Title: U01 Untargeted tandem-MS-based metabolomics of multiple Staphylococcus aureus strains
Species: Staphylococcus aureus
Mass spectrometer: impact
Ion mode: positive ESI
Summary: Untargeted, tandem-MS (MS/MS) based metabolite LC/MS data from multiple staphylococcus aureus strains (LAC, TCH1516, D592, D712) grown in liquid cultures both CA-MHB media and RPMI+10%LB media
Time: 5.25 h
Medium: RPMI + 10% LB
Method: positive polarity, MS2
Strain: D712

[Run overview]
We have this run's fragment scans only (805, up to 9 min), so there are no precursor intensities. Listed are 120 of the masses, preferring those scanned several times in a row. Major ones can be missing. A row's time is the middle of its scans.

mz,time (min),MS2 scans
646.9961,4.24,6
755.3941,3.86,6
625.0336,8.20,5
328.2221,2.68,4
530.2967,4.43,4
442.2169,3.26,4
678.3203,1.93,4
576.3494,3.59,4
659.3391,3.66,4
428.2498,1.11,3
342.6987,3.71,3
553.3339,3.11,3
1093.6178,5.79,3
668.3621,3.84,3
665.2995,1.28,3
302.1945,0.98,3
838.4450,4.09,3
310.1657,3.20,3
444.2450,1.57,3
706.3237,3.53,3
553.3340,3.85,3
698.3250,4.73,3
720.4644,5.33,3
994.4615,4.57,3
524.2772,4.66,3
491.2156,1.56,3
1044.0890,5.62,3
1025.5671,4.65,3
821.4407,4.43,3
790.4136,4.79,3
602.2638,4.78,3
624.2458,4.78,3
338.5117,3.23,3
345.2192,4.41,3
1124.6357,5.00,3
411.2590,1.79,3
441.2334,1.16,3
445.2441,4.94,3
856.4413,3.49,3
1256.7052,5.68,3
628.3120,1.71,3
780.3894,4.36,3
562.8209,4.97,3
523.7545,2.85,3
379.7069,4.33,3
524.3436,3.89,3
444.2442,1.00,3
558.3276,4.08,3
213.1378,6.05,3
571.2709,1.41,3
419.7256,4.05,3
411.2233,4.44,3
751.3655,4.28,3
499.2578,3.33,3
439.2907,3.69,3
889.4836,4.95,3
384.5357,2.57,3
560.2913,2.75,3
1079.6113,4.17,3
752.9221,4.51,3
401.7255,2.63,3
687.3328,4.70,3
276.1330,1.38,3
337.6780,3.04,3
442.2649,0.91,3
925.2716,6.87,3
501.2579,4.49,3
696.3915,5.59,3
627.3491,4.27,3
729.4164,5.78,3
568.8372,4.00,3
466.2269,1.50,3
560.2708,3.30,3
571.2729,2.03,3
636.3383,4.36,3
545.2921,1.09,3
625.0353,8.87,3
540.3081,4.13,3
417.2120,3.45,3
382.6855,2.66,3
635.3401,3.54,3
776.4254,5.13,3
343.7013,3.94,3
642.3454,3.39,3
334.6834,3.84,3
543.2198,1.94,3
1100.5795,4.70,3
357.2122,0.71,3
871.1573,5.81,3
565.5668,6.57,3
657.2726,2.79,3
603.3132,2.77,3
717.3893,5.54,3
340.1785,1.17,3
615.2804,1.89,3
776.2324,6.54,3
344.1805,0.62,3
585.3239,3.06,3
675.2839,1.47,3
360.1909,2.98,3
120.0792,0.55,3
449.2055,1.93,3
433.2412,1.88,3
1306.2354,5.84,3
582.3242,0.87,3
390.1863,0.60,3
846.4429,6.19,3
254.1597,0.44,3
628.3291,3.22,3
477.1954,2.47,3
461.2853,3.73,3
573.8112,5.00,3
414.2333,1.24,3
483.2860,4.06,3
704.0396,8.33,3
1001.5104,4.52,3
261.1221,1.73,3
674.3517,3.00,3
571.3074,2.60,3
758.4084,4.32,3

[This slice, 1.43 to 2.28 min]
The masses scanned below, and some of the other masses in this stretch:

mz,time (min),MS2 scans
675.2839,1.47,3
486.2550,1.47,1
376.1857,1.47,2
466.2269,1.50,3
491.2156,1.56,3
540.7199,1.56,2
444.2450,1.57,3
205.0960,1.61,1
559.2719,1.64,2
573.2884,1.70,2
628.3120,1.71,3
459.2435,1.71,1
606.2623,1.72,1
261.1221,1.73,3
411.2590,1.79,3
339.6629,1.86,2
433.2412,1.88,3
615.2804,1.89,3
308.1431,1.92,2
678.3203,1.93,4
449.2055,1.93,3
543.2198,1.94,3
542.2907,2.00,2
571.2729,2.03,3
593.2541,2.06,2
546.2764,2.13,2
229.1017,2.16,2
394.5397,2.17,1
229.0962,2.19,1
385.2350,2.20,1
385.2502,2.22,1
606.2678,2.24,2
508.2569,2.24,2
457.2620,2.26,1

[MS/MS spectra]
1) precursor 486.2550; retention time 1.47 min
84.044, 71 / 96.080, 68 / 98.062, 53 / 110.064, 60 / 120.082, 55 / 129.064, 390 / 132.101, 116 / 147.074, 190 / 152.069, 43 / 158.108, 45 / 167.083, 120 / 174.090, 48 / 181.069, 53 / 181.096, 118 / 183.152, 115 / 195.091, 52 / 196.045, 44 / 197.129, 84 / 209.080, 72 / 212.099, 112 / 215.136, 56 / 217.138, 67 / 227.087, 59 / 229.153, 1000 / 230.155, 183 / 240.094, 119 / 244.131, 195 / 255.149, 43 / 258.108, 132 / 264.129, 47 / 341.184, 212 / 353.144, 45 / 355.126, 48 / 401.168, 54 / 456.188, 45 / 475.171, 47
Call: Ion C21H36N5O8+, likely [M+H]+ of C21H35N5O8; structure open. Estimated probability 0.91.
Peak formulas, by exact mass: 84.044 = C4H6NO+; 96.080 = C6H10N+; 129.064 = C5H9N2O2+; 132.101 = C6H14NO2+; 147.074 = C5H11N2O3+; 152.069 = C8H10NO2+; 167.083 = C13H11+; 174.090 = C11H12NO+; 181.096 = C9H13N2O2+; 195.091 = C13H11N2+; 196.045 = C6H6N5O3+; 197.129 = C15H17+; 227.087 = C6H15N2O7+; 229.153 = C11H21N2O3+; 240.094 = C10H14N3O4+; 244.131 = C15H18NO2+; 341.184 = C20H25N2O3+

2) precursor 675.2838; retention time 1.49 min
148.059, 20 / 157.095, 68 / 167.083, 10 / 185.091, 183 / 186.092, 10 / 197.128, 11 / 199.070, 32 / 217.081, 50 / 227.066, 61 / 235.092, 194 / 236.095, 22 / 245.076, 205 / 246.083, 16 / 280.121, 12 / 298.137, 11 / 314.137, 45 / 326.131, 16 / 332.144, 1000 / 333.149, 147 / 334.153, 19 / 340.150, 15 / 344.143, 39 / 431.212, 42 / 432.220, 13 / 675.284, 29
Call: Ion C27H43N6O14+, likely [M+H]+ of C27H42N6O14; structure open. Estimated probability 0.99. Class: Polypeptides.
Peak formulas, by exact mass: 157.095 = C7H13N2O2+; 185.091 = C8H13N2O3+; 675.284 = C27H43N6O14+ precursor

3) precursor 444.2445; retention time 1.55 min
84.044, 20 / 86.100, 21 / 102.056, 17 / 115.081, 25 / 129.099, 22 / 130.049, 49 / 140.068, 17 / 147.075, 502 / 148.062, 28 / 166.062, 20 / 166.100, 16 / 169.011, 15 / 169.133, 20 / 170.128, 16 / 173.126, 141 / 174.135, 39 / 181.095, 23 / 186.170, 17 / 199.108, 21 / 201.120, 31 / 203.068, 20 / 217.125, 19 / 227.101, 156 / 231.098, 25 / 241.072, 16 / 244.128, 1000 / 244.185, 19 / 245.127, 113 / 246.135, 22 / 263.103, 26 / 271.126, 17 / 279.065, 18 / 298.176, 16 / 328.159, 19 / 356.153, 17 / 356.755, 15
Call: Ion C19H34N5O7+, likely [M+H]+ of C19H33N5O7; structure open. Estimated probability 0.97.
Peak formulas, by exact mass: 130.049 = C5H8NO3+; 147.075 = C5H11N2O3+; 173.126 = C8H17N2O2+; 227.101 = C10H15N2O4+
Ranked candidates for C19H33N5O7 [M+H]+: CCC(C)C(NC(=O)C(N)CO)C(=O)N1CCCC1C(=O)NC(CCC(N)=O)C(=O)O (in silico) 13%; CC(C)CC(NC(=O)C(N)CO)C(=O)N1CCCC1C(=O)NC(CCC(N)=O)C(=O)O (in silico) 6%; something else 81%

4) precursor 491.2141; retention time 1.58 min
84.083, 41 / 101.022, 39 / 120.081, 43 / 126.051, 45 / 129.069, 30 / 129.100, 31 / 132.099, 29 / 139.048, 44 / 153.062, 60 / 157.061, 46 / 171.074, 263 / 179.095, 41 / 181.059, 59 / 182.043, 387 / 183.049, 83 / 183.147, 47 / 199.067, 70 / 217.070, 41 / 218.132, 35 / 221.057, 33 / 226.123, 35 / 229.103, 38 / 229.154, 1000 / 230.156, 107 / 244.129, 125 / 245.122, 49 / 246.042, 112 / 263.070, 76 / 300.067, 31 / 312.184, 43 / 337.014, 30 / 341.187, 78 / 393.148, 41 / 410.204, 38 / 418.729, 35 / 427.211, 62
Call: Ion C20H35N4O8S+, likely [M+H]+ of C20H34N4O8S; structure open. Estimated probability 0.95. Class: Polypeptides.
Peak formulas, by exact mass: 139.048 = C6H7N2O2+; 171.074 = C7H11N2O3+; 179.095 = C5H15N4OS+; 181.059 = C8H9N2O3+; 182.043 = C8H8NO4+; 183.147 = C10H19N2O+; 229.154 = C11H21N2O3+; 245.122 = C9H17N4O4+; 246.042 = C9H12NO5S+; 263.070 = C14H15O3S+; 427.211 = C19H31N4O7+ (loss of CH4OS)

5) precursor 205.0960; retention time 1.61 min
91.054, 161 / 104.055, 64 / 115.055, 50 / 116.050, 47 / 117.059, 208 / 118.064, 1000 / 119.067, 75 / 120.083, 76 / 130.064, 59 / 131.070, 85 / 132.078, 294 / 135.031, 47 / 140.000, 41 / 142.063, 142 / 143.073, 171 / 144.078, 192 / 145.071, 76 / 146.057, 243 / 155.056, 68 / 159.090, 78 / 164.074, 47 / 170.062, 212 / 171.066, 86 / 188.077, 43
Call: Ion C11H13N2O2+, likely [M+H]+ of C11H12N2O2; structure open. A better scan would help confirm this. Estimated probability 0.81.
Peak formulas, by exact mass: 91.054 = C7H7+; 118.064 = C8H8N+ (loss of C3H5NO2); 130.064 = C9H8N+ (loss of C2H5NO2); 142.063 = C10H8N+ (loss of CH5NO2); 159.090 = C10H11N2+ (loss of CH2O2)
Ranked candidates for C11H12N2O2 [M+H]+: Tryptophan, NC(Cc1c[nH]c2ccccc12)C(=O)O 23%; something else 77%

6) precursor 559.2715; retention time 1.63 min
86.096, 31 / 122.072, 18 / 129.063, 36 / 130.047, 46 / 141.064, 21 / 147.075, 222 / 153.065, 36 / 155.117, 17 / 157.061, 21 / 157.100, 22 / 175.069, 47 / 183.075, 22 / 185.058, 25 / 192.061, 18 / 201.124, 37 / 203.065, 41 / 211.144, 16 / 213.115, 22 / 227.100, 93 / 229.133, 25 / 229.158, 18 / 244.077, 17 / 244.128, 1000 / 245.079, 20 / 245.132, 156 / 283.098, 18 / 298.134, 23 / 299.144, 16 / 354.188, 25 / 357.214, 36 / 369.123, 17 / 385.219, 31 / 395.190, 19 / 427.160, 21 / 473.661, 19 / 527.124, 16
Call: Ion C23H39N6O10+, likely [M+H]+ of C23H38N6O10; structure open. Estimated probability 0.93. Class: Polypeptides.
Peak formulas, by exact mass: 147.075 = C5H11N2O3+; 175.069 = C6H11N2O4+

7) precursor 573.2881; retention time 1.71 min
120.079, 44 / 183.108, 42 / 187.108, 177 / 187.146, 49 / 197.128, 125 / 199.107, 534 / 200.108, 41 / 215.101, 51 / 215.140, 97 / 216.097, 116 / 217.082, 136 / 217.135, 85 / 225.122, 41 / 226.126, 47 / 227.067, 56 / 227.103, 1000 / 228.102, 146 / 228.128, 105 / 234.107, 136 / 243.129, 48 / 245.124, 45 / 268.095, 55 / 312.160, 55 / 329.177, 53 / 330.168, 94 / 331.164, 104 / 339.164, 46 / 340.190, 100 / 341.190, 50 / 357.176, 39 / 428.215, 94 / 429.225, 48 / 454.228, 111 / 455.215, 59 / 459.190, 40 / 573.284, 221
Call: Ion C24H41N6O10+, likely [M+H]+ of C24H40N6O10; structure open. Estimated probability 0.91.
Peak formulas, by exact mass: 120.079 = C8H10N+; 183.108 = C4H15N4O4+; 187.146 = C14H19+; 199.107 = C9H15N2O3+; 215.140 = C15H19O+; 225.122 = C11H17N2O3+; 228.128 = C5H18N5O5+; 234.107 = C8H16N3O5+; 243.129 = C6H19N4O6+; 268.095 = C16H14NO3+; 330.168 = C19H24NO4+; 340.190 = C21H26NO3+; 428.215 = C23H30N3O5+; 429.225 = C14H33N6O9+; 573.284 = C24H41N6O10+ precursor

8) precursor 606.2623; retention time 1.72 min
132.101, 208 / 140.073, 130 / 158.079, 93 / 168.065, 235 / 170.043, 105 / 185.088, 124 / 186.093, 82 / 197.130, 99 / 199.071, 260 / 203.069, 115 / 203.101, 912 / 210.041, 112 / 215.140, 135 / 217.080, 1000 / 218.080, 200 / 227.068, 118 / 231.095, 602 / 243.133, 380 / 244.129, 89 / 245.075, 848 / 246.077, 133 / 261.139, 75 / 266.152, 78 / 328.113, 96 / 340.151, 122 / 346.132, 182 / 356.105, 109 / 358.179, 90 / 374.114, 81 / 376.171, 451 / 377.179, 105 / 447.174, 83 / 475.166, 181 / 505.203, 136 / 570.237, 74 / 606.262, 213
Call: Ion C24H40N5O13+, likely [M+H]+ of C24H39N5O13; structure open. Estimated probability 0.91.
Peak formulas, by exact mass: 132.101 = C6H14NO2+; 158.079 = C7H12NO3+; 168.065 = C8H10NO3+; 197.130 = C15H17+; 203.069 = C12H11O3+; 203.101 = C8H15N2O4+; 217.080 = C8H13N2O5+; 218.080 = C12H12NO3+; 227.068 = C14H11O3+; 231.095 = C9H15N2O5+; 245.075 = C9H13N2O6+; 266.152 = C18H20NO+; 356.105 = C14H18N3O8+; 358.179 = C12H28N3O9+; 570.237 = C24H36N5O11+ (loss of 2 H2O); 606.262 = C24H40N5O13+ precursor

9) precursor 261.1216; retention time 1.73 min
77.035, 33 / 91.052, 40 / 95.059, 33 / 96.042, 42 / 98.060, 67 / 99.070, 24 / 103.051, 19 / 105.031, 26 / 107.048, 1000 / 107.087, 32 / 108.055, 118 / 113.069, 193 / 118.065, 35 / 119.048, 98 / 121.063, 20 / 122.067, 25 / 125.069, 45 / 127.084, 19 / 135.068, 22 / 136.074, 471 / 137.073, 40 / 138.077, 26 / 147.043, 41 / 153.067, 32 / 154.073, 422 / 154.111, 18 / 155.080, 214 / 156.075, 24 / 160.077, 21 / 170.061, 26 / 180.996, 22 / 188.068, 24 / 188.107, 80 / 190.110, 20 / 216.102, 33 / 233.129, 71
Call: [M+H]+ of C14H16N2O3. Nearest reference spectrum cyclo(tyrosyl-prolyl), O=C1NC(Cc2ccc(O)cc2)C(=O)N2CCCC12; the fit is partial, so an isomer is as likely.
Peak formulas, by exact mass: 91.052 = C7H7+; 96.042 = C5H6NO+; 98.060 = C5H8NO+; 107.048 = C7H7O+; 113.069 = C5H9N2O+; 118.065 = C8H8N+; 119.048 = C8H7O+; 121.063 = C8H9O+; 125.069 = C6H9N2O+; 136.074 = C8H10NO+; 147.043 = C9H7O2+; 153.067 = C12H9+; 155.080 = C7H11N2O2+

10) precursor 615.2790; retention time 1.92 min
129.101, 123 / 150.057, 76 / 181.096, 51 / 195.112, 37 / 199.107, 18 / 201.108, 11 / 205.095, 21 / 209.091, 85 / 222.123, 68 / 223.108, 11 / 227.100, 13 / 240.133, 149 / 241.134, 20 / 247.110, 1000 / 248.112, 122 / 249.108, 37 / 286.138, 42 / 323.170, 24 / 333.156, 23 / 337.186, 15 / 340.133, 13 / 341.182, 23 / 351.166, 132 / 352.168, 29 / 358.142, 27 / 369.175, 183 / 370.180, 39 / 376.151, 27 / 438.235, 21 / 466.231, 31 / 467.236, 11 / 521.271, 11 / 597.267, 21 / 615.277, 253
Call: Ion C26H43N6O9S+, likely [M+H]+ of C26H42N6O9S; structure open. Estimated probability 0.94. Class: Polypeptides.
Peak formulas, by exact mass: 129.101 = C6H13N2O+; 150.057 = C5H12NO2S+; 181.096 = C9H13N2O2+; 209.091 = C10H13N2O3+; 240.133 = C11H18N3O3+; 286.138 = C12H20N3O5+; 351.166 = C13H27N4O5S+; 615.277 = C26H43N6O9S+ precursor
Ranked candidates for C26H42N6O9S [M+H]+: CSCCC(NC(=O)C1CCCN1C(=O)C(CCC(=O)O)NC(=O)C(CCCCN)NC(=O)C1CCC(=O)N1)C(=O)O (in silico) 23%; something else 77%

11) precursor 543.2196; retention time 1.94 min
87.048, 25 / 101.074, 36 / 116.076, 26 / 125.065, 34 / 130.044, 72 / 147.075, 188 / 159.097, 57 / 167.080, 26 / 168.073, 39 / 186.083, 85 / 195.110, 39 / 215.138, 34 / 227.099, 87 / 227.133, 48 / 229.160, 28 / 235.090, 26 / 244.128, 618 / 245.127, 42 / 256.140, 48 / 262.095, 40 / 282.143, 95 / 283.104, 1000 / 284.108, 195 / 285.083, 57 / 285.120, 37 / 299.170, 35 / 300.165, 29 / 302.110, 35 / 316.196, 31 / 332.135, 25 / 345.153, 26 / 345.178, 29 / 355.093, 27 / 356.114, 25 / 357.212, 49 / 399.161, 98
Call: The ion is C28H32N4NaO6+. Estimated probability 0.93.
Peak formulas, by exact mass: 186.083 = C5H13N3NaO3+

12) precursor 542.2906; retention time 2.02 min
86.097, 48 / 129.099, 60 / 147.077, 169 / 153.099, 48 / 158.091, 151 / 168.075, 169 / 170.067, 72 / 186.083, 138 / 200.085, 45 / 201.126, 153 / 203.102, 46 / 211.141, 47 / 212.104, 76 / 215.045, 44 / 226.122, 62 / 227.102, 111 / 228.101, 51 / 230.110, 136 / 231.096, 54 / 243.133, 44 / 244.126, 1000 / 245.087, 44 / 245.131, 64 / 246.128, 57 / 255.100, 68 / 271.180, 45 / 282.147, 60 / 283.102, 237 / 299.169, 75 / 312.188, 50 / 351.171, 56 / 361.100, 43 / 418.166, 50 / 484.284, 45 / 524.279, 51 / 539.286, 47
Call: Ion C23H40N7O8+, likely [M+H]+ of C23H39N7O8; structure open. Estimated probability 0.90. Class: Polypeptides. A better scan would help confirm this.
Peak formulas, by exact mass: 86.097 = C5H12N+; 158.091 = C6H12N3O2+; 168.075 = C7H10N3O2+; 200.085 = C4H14N3O6+; 201.126 = C14H17O+; 212.104 = C14H14NO+; 246.128 = C7H16N7O3+; 283.102 = C11H15N4O5+; 312.188 = C15H26N3O4+; 351.171 = C14H27N2O8+; 418.166 = C14H24N7O8+; 484.284 = C21H38N7O6+ (loss of C2H2O2); 524.279 = C23H38N7O7+ (loss of H2O)
Ranked candidates for C23H39N7O8 [M+H]+: CC(C)CC(NC(=O)CNC(=O)C(N)CCC(N)=O)C(=O)N1CCCC1C(=O)NC(CCC(N)=O)C(=O)O (in silico) 8%; CCC(C)C(NC(=O)CNC(=O)C(N)CCC(N)=O)C(=O)N1CCCC1C(=O)NC(CCC(N)=O)C(=O)O (in silico) 3%; something else 89%

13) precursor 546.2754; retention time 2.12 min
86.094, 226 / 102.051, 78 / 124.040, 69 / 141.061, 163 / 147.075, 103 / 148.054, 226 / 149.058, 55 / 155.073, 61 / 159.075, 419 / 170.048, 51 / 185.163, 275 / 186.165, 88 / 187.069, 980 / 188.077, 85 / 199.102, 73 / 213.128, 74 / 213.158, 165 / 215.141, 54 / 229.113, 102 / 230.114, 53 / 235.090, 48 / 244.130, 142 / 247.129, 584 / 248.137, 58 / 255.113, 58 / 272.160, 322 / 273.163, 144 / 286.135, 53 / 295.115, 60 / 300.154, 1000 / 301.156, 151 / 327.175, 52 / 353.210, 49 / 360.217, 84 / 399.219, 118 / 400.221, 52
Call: Ion C23H40N5O10+, likely [M+H]+ of C23H39N5O10; structure open. Estimated probability 0.97.
Peak formulas, by exact mass: 86.094 = C5H12N+; 147.075 = C5H11N2O3+; 159.075 = C6H11N2O3+; 185.163 = C10H21N2O+; 187.069 = C7H11N2O4+; 199.102 = C4H15N4O5+; 213.158 = C11H21N2O2+; 215.141 = C15H19O+; 229.113 = C5H17N4O6+; 230.114 = C14H16NO2+; 235.090 = C8H15N2O6+; 244.130 = C15H18NO2+; 248.137 = C13H18N3O2+; 255.113 = C20H15+; 353.210 = C16H33O8+

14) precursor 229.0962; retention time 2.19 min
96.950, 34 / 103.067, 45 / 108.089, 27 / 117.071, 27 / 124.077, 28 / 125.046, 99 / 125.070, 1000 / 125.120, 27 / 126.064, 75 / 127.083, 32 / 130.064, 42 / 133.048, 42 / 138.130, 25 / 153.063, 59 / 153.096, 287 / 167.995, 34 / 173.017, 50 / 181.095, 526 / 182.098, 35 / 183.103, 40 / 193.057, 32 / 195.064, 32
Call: Tentative formulas, best first: C13H13N2O2+ 0.68. If C13H13N2O2+: fragment formulas: 153.063 C7H9N2O2+, 130.064 C9H8N+, 125.070 C6H9N2O+. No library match.

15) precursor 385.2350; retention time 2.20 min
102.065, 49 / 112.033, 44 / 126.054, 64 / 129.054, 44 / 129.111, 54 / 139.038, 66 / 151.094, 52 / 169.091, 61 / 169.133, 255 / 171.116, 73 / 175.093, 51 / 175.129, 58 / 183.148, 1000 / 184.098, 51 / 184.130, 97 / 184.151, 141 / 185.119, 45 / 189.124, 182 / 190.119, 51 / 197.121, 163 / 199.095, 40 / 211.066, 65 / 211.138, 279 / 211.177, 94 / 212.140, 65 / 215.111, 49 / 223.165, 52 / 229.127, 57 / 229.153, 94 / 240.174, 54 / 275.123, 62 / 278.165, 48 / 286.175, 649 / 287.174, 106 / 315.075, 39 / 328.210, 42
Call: By mass alone: 171.116 C13H15+, 169.133 C9H17N2O+, 129.111 C5H13N4+. Formula: undetermined. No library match.

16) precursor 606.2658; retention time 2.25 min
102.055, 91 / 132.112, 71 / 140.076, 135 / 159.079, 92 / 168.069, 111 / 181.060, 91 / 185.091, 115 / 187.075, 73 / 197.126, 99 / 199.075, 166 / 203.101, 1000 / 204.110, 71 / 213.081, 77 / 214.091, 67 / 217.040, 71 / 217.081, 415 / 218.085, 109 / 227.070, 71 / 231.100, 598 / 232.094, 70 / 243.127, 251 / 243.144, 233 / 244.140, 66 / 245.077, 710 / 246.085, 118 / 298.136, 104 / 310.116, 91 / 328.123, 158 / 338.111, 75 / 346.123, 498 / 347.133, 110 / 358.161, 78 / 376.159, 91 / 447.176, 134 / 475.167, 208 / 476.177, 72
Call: Ion C24H40N5O13+, likely [M+H]+ of C24H39N5O13; structure open. Estimated probability 0.93.
Peak formulas, by exact mass: 102.055 = C4H8NO2+; 132.112 = C5H14N3O+; 159.079 = C11H11O+; 181.060 = C8H9N2O3+; 185.091 = C8H13N2O3+; 197.126 = C10H17N2O2+; 199.075 = C13H11O2+; 203.101 = C8H15N2O4+; 204.110 = C11H14N3O+; 213.081 = C4H13N4O6+; 217.081 = C8H13N2O5+; 231.100 = C14H15O3+; 232.094 = C13H14NO3+; 243.127 = C6H19N4O6+; 243.144 = C10H19N4O3+; 244.140 = C14H18N3O+; 245.077 = C14H13O4+; 246.085 = C12H12N3O3+; 298.136 = C13H20N3O5+; 310.116 = C17H16N3O3+; 338.111 = C6H20N5O11+; 346.123 = C13H20N3O8+; 447.176 = C15H31N2O13+; 475.167 = C23H27N2O9+; 476.177 = C14H30N5O13+
Ranked candidates for C24H39N5O13 [M+H]+: CCC(C)C(NC(=O)C(CCC(=O)O)NC(=O)C(CC(=O)O)NC(=O)C(CCC(=O)O)NC(=O)C(N)C(C)O)C(=O)O (in silico) 6%; CC(C)CC(NC(=O)C(CCC(=O)O)NC(=O)C(CC(=O)O)NC(=O)C(CCC(=O)O)NC(=O)C(N)C(C)O)C(=O)O (in silico) 4%; something else 90%

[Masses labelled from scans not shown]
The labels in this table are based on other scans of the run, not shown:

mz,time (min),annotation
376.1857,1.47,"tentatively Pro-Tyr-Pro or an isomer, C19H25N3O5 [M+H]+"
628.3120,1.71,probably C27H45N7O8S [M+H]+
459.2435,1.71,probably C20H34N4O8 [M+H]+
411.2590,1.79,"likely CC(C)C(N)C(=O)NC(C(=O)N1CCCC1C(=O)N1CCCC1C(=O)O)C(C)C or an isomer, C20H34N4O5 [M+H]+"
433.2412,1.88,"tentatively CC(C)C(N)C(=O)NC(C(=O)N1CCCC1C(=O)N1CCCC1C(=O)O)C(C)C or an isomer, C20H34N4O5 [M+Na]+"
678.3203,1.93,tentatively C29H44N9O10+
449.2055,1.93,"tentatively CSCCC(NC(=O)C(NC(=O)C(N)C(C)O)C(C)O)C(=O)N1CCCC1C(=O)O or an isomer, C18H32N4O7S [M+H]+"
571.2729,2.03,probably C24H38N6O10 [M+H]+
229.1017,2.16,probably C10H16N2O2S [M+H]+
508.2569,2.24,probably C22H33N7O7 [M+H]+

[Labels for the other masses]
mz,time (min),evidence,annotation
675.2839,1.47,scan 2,probably C27H42N6O14 [M+H]+
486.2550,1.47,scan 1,probably C21H35N5O8 [M+H]+
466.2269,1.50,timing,probably [M+Na]+ of the molecule that gives 444.2450 (C19H33N5O7)
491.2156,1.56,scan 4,probably C20H34N4O8S [M+H]+
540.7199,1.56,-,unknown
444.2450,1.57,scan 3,probably C19H33N5O7 [M+H]+
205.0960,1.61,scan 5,probably C11H12N2O2 [M+H]+
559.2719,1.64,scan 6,probably C23H38N6O10 [M+H]+
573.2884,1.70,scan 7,probably C24H40N6O10 [M+H]+
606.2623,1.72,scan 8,probably C24H39N5O13 [M+H]+
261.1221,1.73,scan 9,"tentatively cyclo(tyrosyl-prolyl) or an isomer, C14H16N2O3 [M+H]+"
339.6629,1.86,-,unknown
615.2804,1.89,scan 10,probably C26H42N6O9S [M+H]+
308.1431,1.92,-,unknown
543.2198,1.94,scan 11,C28H32N4NaO6+
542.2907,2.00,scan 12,probably C23H39N7O8 [M+H]+
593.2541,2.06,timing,probably [M+Na]+ of the molecule that gives 571.2729 (C24H38N6O10)
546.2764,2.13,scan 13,probably C23H39N5O10 [M+H]+
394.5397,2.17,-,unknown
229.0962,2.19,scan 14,unknown
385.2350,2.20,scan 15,unknown
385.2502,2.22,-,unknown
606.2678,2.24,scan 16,probably C24H39N5O13 [M+H]+
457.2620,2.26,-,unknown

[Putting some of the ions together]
- At 1.57 min, 2 masses probably come from one molecule, C19H33N5O7: 444.2450 [M+H]+ and 466.2269 [M+Na]+.
- At 2.03 min, 2 masses probably come from one molecule, C24H38N6O10: 571.2729 [M+H]+ and 593.2541 [M+Na]+.